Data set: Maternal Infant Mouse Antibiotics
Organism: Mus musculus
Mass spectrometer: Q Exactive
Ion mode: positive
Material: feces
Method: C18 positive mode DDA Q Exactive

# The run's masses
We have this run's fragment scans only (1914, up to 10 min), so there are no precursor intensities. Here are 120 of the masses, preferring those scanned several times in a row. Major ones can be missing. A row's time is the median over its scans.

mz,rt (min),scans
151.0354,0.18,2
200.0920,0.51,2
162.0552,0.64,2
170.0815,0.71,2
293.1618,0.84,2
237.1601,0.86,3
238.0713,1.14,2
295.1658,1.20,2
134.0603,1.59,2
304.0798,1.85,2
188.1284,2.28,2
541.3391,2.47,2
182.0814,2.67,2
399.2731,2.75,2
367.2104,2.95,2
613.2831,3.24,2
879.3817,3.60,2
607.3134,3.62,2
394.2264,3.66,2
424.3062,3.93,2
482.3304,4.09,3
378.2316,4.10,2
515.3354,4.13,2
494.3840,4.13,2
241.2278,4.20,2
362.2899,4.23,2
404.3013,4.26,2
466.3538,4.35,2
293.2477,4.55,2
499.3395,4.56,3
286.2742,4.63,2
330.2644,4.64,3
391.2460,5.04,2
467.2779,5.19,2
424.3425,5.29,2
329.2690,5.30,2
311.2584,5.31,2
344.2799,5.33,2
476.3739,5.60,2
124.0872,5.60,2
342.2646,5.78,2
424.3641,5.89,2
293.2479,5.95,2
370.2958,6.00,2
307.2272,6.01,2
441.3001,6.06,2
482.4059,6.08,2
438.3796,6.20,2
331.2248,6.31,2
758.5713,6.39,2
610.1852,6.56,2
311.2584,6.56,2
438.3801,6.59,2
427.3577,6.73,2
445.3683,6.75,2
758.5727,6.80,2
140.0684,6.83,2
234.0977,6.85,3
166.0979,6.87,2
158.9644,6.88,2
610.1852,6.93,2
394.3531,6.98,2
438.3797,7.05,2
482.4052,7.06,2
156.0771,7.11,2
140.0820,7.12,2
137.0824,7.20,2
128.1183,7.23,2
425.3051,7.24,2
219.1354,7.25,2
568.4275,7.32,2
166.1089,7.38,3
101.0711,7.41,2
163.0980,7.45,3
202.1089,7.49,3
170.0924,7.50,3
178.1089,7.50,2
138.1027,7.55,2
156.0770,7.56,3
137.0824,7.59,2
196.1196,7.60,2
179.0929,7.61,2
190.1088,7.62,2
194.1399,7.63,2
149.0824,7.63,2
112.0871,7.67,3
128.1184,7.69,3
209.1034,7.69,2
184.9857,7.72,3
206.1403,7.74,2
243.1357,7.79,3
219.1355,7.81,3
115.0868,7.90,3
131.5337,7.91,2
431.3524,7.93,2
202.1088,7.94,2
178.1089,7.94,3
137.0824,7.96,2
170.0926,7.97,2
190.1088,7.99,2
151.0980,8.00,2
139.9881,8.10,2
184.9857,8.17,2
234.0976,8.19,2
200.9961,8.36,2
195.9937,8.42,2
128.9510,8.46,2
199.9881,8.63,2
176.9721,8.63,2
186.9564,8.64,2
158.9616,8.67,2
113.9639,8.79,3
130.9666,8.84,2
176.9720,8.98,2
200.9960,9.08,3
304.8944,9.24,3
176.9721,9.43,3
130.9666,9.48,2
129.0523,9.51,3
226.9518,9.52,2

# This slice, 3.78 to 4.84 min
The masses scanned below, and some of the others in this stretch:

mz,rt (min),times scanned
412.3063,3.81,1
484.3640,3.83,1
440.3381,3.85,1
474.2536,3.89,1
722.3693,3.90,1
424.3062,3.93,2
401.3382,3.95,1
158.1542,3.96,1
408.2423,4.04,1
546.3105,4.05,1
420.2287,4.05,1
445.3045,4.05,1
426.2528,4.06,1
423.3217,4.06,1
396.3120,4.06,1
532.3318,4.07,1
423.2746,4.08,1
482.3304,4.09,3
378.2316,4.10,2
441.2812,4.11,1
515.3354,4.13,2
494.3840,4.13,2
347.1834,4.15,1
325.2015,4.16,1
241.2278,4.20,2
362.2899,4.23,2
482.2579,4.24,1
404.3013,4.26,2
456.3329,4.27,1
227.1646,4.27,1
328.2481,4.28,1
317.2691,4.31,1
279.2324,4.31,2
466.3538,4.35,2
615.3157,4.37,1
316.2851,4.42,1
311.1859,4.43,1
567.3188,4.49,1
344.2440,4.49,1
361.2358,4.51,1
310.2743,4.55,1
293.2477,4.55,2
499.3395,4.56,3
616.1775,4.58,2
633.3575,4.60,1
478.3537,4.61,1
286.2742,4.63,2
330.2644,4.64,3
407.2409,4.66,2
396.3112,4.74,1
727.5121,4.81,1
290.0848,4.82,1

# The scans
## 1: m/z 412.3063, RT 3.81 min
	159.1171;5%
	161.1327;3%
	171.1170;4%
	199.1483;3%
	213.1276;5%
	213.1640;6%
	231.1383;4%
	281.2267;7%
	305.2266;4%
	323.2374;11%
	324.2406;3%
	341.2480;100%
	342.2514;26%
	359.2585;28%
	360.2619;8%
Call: Tentatively Norcholic acid, CC(CC(=O)O)C1CCC2C3C(O)CC4CC(O)CCC4(C)C3CC(O)C12C (C23H38O5, [M+NH4]+).
Structure candidates for C23H38O5 [M+NH4]+, most likely first: Norcholic acid, CC(CC(=O)O)C1CCC2C3C(O)CC4CC(O)CCC4(C)C3CC(O)C12C, p=53% | CC(CCC(=O)O)C1CCC2C1C(O)CC1C2C(O)CC2CC(O)CCC21C, p=8% | CC(CCC(=O)O)C1CCC2C3C(O)CC4CC(O)CCC4C3CC(O)C12C, p=5% | Noravicholic acid, CC(CC(=O)O)C1C(O)CC2C3C(O)CC4CC(O)CCC4(C)C3CCC21C, p=4% | CC(CCC(=O)O)C1C(O)CC2C1CCC1C2C(O)CC2CC(O)CCC21C, p=4% | none of these, p=26%
Peaks: 359.2585: C23H35O3+ (2 H2O + NH3 lost) | 341.2480: C23H33O2+ | 323.2374: C23H31O+ | 281.2267: C21H29+ | 213.1640: C16H21+ | 213.1276: C15H17O+ | 171.1170: C13H15+ | 159.1171: C12H15+

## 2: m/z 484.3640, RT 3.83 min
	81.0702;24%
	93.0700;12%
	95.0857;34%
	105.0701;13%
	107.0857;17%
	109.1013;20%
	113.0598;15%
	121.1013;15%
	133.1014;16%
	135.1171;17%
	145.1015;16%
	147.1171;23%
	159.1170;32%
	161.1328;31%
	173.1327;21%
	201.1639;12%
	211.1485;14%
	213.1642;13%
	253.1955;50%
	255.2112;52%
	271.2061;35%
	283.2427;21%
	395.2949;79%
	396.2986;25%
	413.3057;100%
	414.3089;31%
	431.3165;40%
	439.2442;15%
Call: C27H50NO6+; most likely C27H46O6 as [M+NH4]+. No structure assigned.
Structure candidates for C27H46O6 [M+NH4]+, most likely first: CC(CCC(O)C(C)C(=O)O)C1CCC2C3C(O)CC4CC(O)CCC4(C)C3CC(O)C12C, p=16% | CC(CCCC(CO)C(=O)O)C1CCC2C3C(O)CC4CC(O)CCC4(C)C3CC(O)C12C, p=15% | CC(CC(O)CC(C)C1CCC2C3C(O)CC4CC(O)CCC4(C)C3CC(O)C12C)C(=O)O, p=9% | CC(CCCC(C)C1CCC2C3C(O)C(O)C4CC(O)CCC4(C)C3CC(O)C12C)C(=O)O, p=4% | CC(CCC(O)C(C)C1CCC2C3C(O)CC4CC(O)CCC4(C)C3CC(O)C12C)C(=O)O, p=3% | none of these, p=53%
Peaks: 431.3165: C27H43O4+ (2 H2O + NH3 lost) | 413.3057: C27H41O3+ | 395.2949: C27H39O2+ | 255.2112: C19H27+ | 253.1955: C19H25+ | 213.1642: C16H21+ | 211.1485: C16H19+ | 201.1639: C15H21+ | 173.1327: C13H17+ | 161.1328: C12H17+ | 159.1170: C12H15+ | 147.1171: C11H15+ | 145.1015: C11H13+ | 135.1171: C10H15+ | 133.1014: C10H13+ | 121.1013: C9H13+ | 113.0598: C6H9O2+ | 109.1013: C8H13+ | 107.0857: C8H11+ | 105.0701: C8H9+ | 95.0857: C7H11+ | 93.0700: C7H9+ | 81.0702: C6H9+

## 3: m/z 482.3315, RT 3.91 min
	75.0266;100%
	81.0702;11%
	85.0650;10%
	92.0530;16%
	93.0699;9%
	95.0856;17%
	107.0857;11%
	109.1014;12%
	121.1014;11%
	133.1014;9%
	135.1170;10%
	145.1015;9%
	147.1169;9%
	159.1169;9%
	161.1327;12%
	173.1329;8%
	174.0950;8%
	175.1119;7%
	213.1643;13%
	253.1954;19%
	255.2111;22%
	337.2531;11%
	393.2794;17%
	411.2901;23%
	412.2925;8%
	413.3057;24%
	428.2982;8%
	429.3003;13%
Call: Tentatively CSCCNC(=O)CCC(C)C1CCC2C3C(O)CC4CC(O)CCC4(C)C3CC(O)C12C or a related isomer (C27H47NO4S, [M+H]+). Likely class: Steroids and steroid derivatives.
Peaks: 428.2982: C27H42NOS+ (3 H2O lost) | 413.3057: C27H41O3+ | 337.2531: C24H33O+ | 255.2111: C19H27+ | 253.1954: C19H25+ | 213.1643: C16H21+ | 175.1119: C12H15O+ | 174.0950: C8H16NOS+ | 173.1329: C13H17+ | 161.1327: C12H17+ | 159.1169: C12H15+ | 147.1169: C11H15+ | 145.1015: C11H13+ | 135.1170: C10H15+ | 133.1014: C10H13+ | 121.1014: C9H13+ | 109.1014: C8H13+ | 107.0857: C8H11+ | 95.0856: C7H11+ | 93.0699: C7H9+ | 92.0530: C3H10NS+ | 85.0650: C5H9O+ | 81.0702: C6H9+ | 75.0266: C3H7S+

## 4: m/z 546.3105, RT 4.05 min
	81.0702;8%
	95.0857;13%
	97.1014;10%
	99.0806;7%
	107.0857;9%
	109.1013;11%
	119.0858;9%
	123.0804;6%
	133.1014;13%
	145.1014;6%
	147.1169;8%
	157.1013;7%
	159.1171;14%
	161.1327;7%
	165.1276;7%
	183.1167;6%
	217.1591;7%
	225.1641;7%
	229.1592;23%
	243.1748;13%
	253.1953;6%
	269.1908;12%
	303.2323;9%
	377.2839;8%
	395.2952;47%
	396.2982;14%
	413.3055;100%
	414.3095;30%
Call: Ion formula probably C27H48NO8S+.

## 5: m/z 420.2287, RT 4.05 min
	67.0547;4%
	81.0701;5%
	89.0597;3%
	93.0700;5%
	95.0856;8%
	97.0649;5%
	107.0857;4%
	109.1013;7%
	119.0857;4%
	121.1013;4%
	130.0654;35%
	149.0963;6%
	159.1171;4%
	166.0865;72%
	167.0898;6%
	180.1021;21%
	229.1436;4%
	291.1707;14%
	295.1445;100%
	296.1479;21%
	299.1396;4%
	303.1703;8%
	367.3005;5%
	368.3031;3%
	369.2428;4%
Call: C25H30N3O3+; most likely C25H29N3O3 as [M+H]+. No structure assigned.
Peaks: 303.1703: C17H23N2O3+ | 295.1445: C18H19N2O2+ | 291.1707: C16H23N2O3+ | 180.1021: C10H14NO2+ | 166.0865: C9H12NO2+ | 149.0963: C10H13O+ | 130.0654: C9H8N+ | 121.1013: C9H13+ | 119.0857: C9H11+ | 109.1013: C8H13+ | 107.0857: C8H11+ | 97.0649: C6H9O+ | 95.0856: C7H11+ | 93.0700: C7H9+ | 81.0701: C6H9+

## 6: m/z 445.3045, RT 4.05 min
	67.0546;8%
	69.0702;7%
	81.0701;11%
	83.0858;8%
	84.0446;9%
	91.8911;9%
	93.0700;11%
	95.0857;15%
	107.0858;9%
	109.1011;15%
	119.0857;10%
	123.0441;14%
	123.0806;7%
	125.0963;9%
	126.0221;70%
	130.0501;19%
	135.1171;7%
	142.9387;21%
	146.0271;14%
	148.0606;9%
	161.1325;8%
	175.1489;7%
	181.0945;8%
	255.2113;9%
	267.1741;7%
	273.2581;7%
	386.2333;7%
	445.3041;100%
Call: C24H42N2NaO4+; most likely C24H42N2O4 as [M+Na]+. No structure assigned. Another ion of the same compound would help confirm this.
Peaks: 445.3041: C24H42N2NaO4+ (precursor) | 273.2581: C20H33+ | 255.2113: C19H27+ | 181.0945: C7H14N2NaO2+ | 175.1489: C13H19+ | 161.1325: C12H17+ | 148.0606: C5H10NO4+ | 135.1171: C10H15+ | 130.0501: C5H8NO3+ | 125.0963: C8H13O+ | 123.0806: C8H11O+ | 123.0441: C7H7O2+ | 119.0857: C9H11+ | 109.1011: C8H13+ | 107.0858: C8H11+ | 95.0857: C7H11+ | 93.0700: C7H9+ | 84.0446: C4H6NO+ | 83.0858: C6H11+ | 81.0701: C6H9+ | 69.0702: C5H9+ | 67.0546: C5H7+

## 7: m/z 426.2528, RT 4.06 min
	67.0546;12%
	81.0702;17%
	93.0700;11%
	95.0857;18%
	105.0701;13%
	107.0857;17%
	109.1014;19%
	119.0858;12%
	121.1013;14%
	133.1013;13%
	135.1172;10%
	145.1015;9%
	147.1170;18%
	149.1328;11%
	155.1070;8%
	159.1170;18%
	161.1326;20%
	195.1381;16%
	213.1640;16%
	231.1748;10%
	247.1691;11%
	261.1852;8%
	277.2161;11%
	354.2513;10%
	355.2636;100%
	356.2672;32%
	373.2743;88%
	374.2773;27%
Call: C19H40NO7S+; most likely C19H36O7S as [M+NH4]+. No structure assigned. This scan alone may not settle the call.
Peaks: 277.2161: C18H29O2+ | 261.1852: C17H25O2+ | 247.1691: C16H23O2+ | 231.1748: C16H23O+ | 213.1640: C16H21+ | 195.1381: C12H19O2+ | 161.1326: C12H17+ | 159.1170: C12H15+ | 155.1070: C9H15O2+ | 149.1328: C11H17+ | 147.1170: C11H15+ | 145.1015: C11H13+ | 135.1172: C10H15+ | 133.1013: C10H13+ | 121.1013: C9H13+ | 119.0858: C9H11+ | 109.1014: C8H13+ | 107.0857: C8H11+ | 105.0701: C8H9+ | 95.0857: C7H11+ | 93.0700: C7H9+ | 81.0702: C6H9+ | 67.0546: C5H7+

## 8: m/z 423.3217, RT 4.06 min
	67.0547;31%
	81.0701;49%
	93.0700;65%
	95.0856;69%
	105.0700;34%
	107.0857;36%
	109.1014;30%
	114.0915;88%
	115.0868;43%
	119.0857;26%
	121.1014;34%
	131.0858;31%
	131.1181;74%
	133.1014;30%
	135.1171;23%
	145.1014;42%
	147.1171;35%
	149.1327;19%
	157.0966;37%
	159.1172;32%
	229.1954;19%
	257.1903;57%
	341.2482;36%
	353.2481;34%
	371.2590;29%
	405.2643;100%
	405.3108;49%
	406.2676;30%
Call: Comes out with scan 6, and together they fit one molecule, C24H42N2O4, as [M+Na]+ there and [M+H]+ here. That would make the ion C24H43N2O4+.
Peaks: 405.3108: C24H41N2O3+ (H2O lost) | 341.2482: C23H33O2+ | 229.1954: C17H25+ | 159.1172: C12H15+ | 157.0966: C7H13N2O2+ | 149.1327: C11H17+ | 147.1171: C11H15+ | 145.1014: C11H13+ | 135.1171: C10H15+ | 133.1014: C10H13+ | 131.1181: C6H15N2O+ | 131.0858: C10H11+ | 121.1014: C9H13+ | 119.0857: C9H11+ | 115.0868: C5H11N2O+ | 114.0915: C6H12NO+ | 109.1014: C8H13+ | 107.0857: C8H11+ | 105.0700: C8H9+ | 95.0856: C7H11+ | 93.0700: C7H9+ | 81.0701: C6H9+ | 67.0547: C5H7+

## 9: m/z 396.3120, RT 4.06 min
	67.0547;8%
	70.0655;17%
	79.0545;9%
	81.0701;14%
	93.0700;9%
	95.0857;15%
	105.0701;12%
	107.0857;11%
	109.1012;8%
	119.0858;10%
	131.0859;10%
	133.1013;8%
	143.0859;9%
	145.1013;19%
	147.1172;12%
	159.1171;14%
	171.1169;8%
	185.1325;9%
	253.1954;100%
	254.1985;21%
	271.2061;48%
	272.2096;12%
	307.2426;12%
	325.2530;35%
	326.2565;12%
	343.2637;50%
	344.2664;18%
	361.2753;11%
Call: C23H42NO4+; most likely C23H38O4 as [M+NH4]+. No structure assigned.
Peaks: 361.2753: C23H37O3+ (H2O + NH3 lost) | 343.2637: C23H35O2+ (2 H2O + NH3 lost) | 325.2530: C23H33O+ | 307.2426: C23H31+ | 185.1325: C14H17+ | 171.1169: C13H15+ | 159.1171: C12H15+ | 147.1172: C11H15+ | 145.1013: C11H13+ | 143.0859: C11H11+ | 133.1013: C10H13+ | 131.0859: C10H11+ | 119.0858: C9H11+ | 109.1012: C8H13+ | 107.0857: C8H11+ | 105.0701: C8H9+ | 95.0857: C7H11+ | 93.0700: C7H9+ | 81.0701: C6H9+ | 79.0545: C6H7+ | 67.0547: C5H7+

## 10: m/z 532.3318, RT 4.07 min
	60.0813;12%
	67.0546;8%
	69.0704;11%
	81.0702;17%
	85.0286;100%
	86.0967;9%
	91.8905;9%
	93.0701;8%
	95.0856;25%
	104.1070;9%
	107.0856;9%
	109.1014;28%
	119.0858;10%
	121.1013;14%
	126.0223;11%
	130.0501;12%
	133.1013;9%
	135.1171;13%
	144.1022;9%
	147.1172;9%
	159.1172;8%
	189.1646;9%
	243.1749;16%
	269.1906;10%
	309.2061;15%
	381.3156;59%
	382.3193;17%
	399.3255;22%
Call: Small ions: 159.1172 C12H15+, 147.1172 C11H15+, 144.1022 C7H14NO2+, 135.1171 C10H15+, 133.1013 C10H13+, 130.0501 C5H8NO3+, 121.1013 C9H13+, 119.0858 C9H11+, 109.1014 C8H13+, 107.0856 C8H11+, 104.1070 C5H14NO+, 95.0856 C7H11+, 93.0701 C7H9+, 86.0967 C5H12N+, 85.0286 C4H5O2+, 81.0702 C6H9+, 69.0704 C5H9+, 67.0546 C5H7+, 60.0813 C3H10N+. No confident formula. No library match.

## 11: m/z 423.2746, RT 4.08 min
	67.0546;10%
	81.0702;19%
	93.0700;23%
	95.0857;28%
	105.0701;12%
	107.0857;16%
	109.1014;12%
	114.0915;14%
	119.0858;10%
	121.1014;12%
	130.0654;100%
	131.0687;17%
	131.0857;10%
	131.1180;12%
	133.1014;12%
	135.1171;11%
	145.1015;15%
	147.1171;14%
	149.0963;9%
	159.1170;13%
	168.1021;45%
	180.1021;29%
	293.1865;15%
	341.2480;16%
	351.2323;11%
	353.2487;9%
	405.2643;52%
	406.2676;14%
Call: C24H39O6+; most likely C24H38O6 as [M+H]+. No structure assigned. This scan alone may not settle the call.
Peaks: 405.2643: C24H37O5+ (H2O lost) | 351.2323: C24H31O2+ | 341.2480: C23H33O2+ | 159.1170: C12H15+ | 149.0963: C10H13O+ | 147.1171: C11H15+ | 145.1015: C11H13+ | 135.1171: C10H15+ | 133.1014: C10H13+ | 131.0857: C10H11+ | 121.1014: C9H13+ | 119.0858: C9H11+ | 109.1014: C8H13+ | 107.0857: C8H11+ | 105.0701: C8H9+ | 95.0857: C7H11+ | 93.0700: C7H9+ | 81.0702: C6H9+ | 67.0546: C5H7+

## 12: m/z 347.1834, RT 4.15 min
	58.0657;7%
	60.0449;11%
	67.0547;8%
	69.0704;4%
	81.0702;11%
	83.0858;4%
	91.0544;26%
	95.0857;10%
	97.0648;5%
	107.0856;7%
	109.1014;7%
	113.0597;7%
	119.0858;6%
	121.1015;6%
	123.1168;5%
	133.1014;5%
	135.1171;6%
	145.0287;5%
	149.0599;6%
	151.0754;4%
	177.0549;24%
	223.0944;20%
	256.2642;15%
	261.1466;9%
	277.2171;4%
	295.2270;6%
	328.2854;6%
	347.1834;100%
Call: Ion formula C18H28NaO5+; adduct and structure open. Another ion of the same compound would help confirm this.
Peaks: 347.1834: C18H28NaO5+ (precursor) | 261.1466: C14H22NaO3+ (C4H6O2 lost) | 223.0944: C10H16NaO4+ | 177.0549: C10H9O3+ | 151.0754: C9H11O2+ | 149.0599: C9H9O2+ | 145.0287: C9H5O2+ | 135.1171: C10H15+ | 133.1014: C10H13+ | 123.1168: C9H15+ | 121.1015: C9H13+ | 119.0858: C9H11+ | 113.0597: C6H9O2+ | 109.1014: C8H13+ | 107.0856: C8H11+ | 97.0648: C6H9O+ | 95.0857: C7H11+ | 91.0544: C7H7+ | 83.0858: C6H11+ | 81.0702: C6H9+ | 69.0704: C5H9+ | 67.0547: C5H7+

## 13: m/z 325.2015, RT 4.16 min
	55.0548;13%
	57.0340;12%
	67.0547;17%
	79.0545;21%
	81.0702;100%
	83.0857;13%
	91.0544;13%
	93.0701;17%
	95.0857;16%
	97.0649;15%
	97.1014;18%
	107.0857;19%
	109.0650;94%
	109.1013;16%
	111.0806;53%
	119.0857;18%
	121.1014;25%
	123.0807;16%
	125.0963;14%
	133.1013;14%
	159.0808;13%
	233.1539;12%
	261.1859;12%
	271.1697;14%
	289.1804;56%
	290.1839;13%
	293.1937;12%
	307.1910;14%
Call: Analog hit: FA 18:2;O3 | [M+H-H2O]+ | delta +13.9793 | +O -H2. 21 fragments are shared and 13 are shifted. Ion formula C18H29O5+. The link is tentative.
Peaks: 307.1910: C18H27O4+ (H2O lost) | 289.1804: C18H25O3+ (2 H2O lost) | 271.1697: C18H23O2+ (3 H2O lost) | 159.0808: C11H11O+ | 133.1013: C10H13+ | 125.0963: C8H13O+ | 123.0807: C8H11O+ | 121.1014: C9H13+ | 119.0857: C9H11+ | 111.0806: C7H11O+ | 109.1013: C8H13+ | 109.0650: C7H9O+ | 107.0857: C8H11+ | 97.1014: C7H13+ | 97.0649: C6H9O+ | 95.0857: C7H11+ | 93.0701: C7H9+ | 91.0544: C7H7+ | 83.0857: C6H11+ | 81.0702: C6H9+ | 79.0545: C6H7+ | 67.0547: C5H7+ | 55.0548: C4H7+

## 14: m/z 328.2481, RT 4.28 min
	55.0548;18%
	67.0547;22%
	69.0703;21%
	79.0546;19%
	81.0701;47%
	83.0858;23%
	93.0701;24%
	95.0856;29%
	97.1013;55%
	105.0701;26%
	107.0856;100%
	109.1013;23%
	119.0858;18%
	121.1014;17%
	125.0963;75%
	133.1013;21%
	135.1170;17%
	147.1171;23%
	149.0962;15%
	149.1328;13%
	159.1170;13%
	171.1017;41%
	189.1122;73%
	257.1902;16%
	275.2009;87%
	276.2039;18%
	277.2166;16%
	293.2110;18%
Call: C18H34NO4+; most likely C18H30O4 as [M+NH4]+. No structure assigned.
Peaks: 293.2110: C18H29O3+ (H2O + NH3 lost) | 275.2009: C18H27O2+ (2 H2O + NH3 lost) | 257.1902: C18H25O+ | 189.1122: C9H17O4+ | 171.1017: C9H15O3+ | 159.1170: C12H15+ | 149.1328: C11H17+ | 149.0962: C10H13O+ | 147.1171: C11H15+ | 135.1170: C10H15+ | 133.1013: C10H13+ | 125.0963: C8H13O+ | 121.1014: C9H13+ | 119.0858: C9H11+ | 109.1013: C8H13+ | 107.0856: C8H11+ | 105.0701: C8H9+ | 97.1013: C7H13+ | 95.0856: C7H11+ | 93.0701: C7H9+ | 83.0858: C6H11+ | 81.0701: C6H9+ | 79.0546: C6H7+ | 69.0703: C5H9+ | 67.0547: C5H7+ | 55.0548: C4H7+

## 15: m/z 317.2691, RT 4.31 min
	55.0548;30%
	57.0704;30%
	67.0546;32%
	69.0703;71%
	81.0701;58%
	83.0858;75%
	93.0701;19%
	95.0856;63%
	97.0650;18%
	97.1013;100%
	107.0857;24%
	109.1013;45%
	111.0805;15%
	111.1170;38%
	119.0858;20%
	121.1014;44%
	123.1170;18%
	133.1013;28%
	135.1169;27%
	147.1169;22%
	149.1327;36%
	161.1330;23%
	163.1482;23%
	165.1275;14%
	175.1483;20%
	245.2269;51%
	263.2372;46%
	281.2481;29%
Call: C18H37O4+; most likely C18H36O4 as [M+H]+. No structure assigned.
Peaks: 281.2481: C18H33O2+ (2 H2O lost) | 263.2372: C18H31O+ (3 H2O lost) | 245.2269: C18H29+ | 165.1275: C11H17O+ | 163.1482: C12H19+ | 161.1330: C12H17+ | 149.1327: C11H17+ | 147.1169: C11H15+ | 135.1169: C10H15+ | 133.1013: C10H13+ | 123.1170: C9H15+ | 121.1014: C9H13+ | 119.0858: C9H11+ | 111.1170: C8H15+ | 111.0805: C7H11O+ | 109.1013: C8H13+ | 107.0857: C8H11+ | 97.1013: C7H13+ | 97.0650: C6H9O+ | 95.0856: C7H11+ | 93.0701: C7H9+ | 83.0858: C6H11+ | 81.0701: C6H9+ | 69.0703: C5H9+ | 67.0546: C5H7+ | 57.0704: C4H9+ | 55.0548: C4H7+

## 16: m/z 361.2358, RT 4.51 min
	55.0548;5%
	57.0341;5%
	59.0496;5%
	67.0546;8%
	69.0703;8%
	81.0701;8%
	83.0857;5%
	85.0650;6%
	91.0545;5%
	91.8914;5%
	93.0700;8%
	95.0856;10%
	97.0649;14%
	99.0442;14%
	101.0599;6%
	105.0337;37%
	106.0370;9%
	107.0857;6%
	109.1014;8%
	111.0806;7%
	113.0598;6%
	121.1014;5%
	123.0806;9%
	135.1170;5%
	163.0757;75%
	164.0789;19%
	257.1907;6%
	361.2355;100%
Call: Small ions: 135.1170 C10H15+, 123.0806 C8H11O+, 121.1014 C9H13+, 113.0598 C6H9O2+, 111.0806 C7H11O+, 109.1014 C8H13+, 107.0857 C8H11+, 101.0599 C5H9O2+, 99.0442 C5H7O2+, 97.0649 C6H9O+, 95.0856 C7H11+, 93.0700 C7H9+, 91.0545 C7H7+, 85.0650 C5H9O+, 83.0857 C6H11+, 81.0701 C6H9+, 69.0703 C5H9+, 67.0546 C5H7+, 59.0496 C3H7O+, 55.0548 C4H7+. Ranked ion formulas (unconfirmed): C20H34NaO4+ 0.13. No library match.

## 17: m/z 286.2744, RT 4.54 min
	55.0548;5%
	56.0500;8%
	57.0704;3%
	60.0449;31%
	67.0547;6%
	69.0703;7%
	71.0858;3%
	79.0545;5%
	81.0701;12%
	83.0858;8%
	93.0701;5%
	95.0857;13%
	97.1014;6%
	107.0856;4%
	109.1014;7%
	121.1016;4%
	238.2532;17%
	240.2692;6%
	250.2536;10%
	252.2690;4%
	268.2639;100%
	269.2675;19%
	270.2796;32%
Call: Level 3: C17H35NO2 | [M+H]+ | SPB 17:1;O2 or isomer. Only the carbons, unsaturation and extra oxygens of the chain are known.
Peaks: 268.2639: C17H34NO+ (H2O lost) | 250.2536: C17H32N+ (2 H2O lost) | 238.2532: C16H32N+ (CH4O2 lost) | 121.1016: C9H13+ | 109.1014: C8H13+ | 107.0856: C8H11+ | 97.1014: C7H13+ | 95.0857: C7H11+ | 93.0701: C7H9+ | 83.0858: C6H11+ | 81.0701: C6H9+ | 79.0545: C6H7+ | 71.0858: C5H11+ | 69.0703: C5H9+ | 67.0547: C5H7+ | 60.0449: C2H6NO+ | 57.0704: C4H9+ | 56.0500: C3H6N+ | 55.0548: C4H7+

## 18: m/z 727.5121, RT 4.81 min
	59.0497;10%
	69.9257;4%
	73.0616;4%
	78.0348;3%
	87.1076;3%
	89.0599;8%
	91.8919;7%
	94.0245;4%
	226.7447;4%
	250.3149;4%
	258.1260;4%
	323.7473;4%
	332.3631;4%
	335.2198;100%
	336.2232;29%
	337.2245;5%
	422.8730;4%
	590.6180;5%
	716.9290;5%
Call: Small ions: 89.0599 C4H9O2+, 59.0497 C3H7O+. No confident formula. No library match.

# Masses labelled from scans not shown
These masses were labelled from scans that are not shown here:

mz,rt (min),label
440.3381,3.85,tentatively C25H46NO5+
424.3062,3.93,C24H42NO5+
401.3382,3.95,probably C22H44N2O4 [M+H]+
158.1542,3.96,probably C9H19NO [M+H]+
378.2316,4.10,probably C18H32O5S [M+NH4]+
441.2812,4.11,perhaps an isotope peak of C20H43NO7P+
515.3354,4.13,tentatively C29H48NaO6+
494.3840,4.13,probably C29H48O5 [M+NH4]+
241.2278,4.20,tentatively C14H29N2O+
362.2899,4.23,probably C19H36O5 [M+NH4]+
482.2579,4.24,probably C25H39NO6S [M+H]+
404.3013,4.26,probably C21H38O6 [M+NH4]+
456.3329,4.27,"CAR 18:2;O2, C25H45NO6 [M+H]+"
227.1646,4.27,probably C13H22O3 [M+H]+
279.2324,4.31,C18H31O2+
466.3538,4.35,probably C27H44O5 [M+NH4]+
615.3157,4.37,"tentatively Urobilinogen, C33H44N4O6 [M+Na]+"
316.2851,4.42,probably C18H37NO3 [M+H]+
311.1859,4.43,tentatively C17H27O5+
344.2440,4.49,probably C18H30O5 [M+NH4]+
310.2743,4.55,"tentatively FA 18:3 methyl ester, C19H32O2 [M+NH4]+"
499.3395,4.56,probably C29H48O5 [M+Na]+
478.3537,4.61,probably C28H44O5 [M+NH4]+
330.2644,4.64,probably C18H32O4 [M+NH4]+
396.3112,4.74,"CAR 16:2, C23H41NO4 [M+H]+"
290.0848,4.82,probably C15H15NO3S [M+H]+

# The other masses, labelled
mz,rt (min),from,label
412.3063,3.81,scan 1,"tentatively Norcholic acid, C23H38O5 [M+NH4]+"
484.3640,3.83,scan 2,probably C27H46O6 [M+NH4]+
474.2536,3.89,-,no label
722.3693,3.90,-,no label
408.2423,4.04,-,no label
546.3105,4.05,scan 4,tentatively C27H48NO8S+
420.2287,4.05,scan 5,probably C25H29N3O3 [M+H]+
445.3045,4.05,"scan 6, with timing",probably [M+Na]+ of the molecule that gives 423.3217 (C24H42N2O4)
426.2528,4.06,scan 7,probably C19H36O7S [M+NH4]+
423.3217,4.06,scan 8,probably C24H42N2O4 [M+H]+
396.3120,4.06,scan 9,probably C23H38O4 [M+NH4]+
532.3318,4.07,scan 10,no label
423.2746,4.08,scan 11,probably C24H38O6 [M+H]+
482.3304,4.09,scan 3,"tentatively CSCCNC(=O)CCC(C)C1CCC2C3C(O)CC4CC(O)CCC4(C)C3CC(O)C12C or an isomer, C27H47NO4S [M+H]+"
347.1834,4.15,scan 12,probably C18H28NaO5+
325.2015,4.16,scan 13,C18H29O5+
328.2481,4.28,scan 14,probably C18H30O4 [M+NH4]+
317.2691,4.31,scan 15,probably C18H36O4 [M+H]+
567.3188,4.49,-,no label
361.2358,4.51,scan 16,no label
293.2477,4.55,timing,probably [M+H]+ of the molecule that gives 310.2743 (tentatively FA 18:3 methyl ester)
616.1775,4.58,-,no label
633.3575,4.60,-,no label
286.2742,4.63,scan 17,"tentatively SPB 17:1;O2 or an isomer, C17H35NO2 [M+H]+"
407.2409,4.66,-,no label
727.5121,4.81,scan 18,no label

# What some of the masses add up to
- At 4.06 min, 2 masses probably come from one molecule, C24H42N2O4: 423.3217 [M+H]+ and 445.3045 [M+Na]+.
- At 4.55 min, 2 masses probably come from one molecule, tentatively FA 18:3 methyl ester (C19H32O2): 310.2743 [M+NH4]+ and 293.2477 [M+H]+.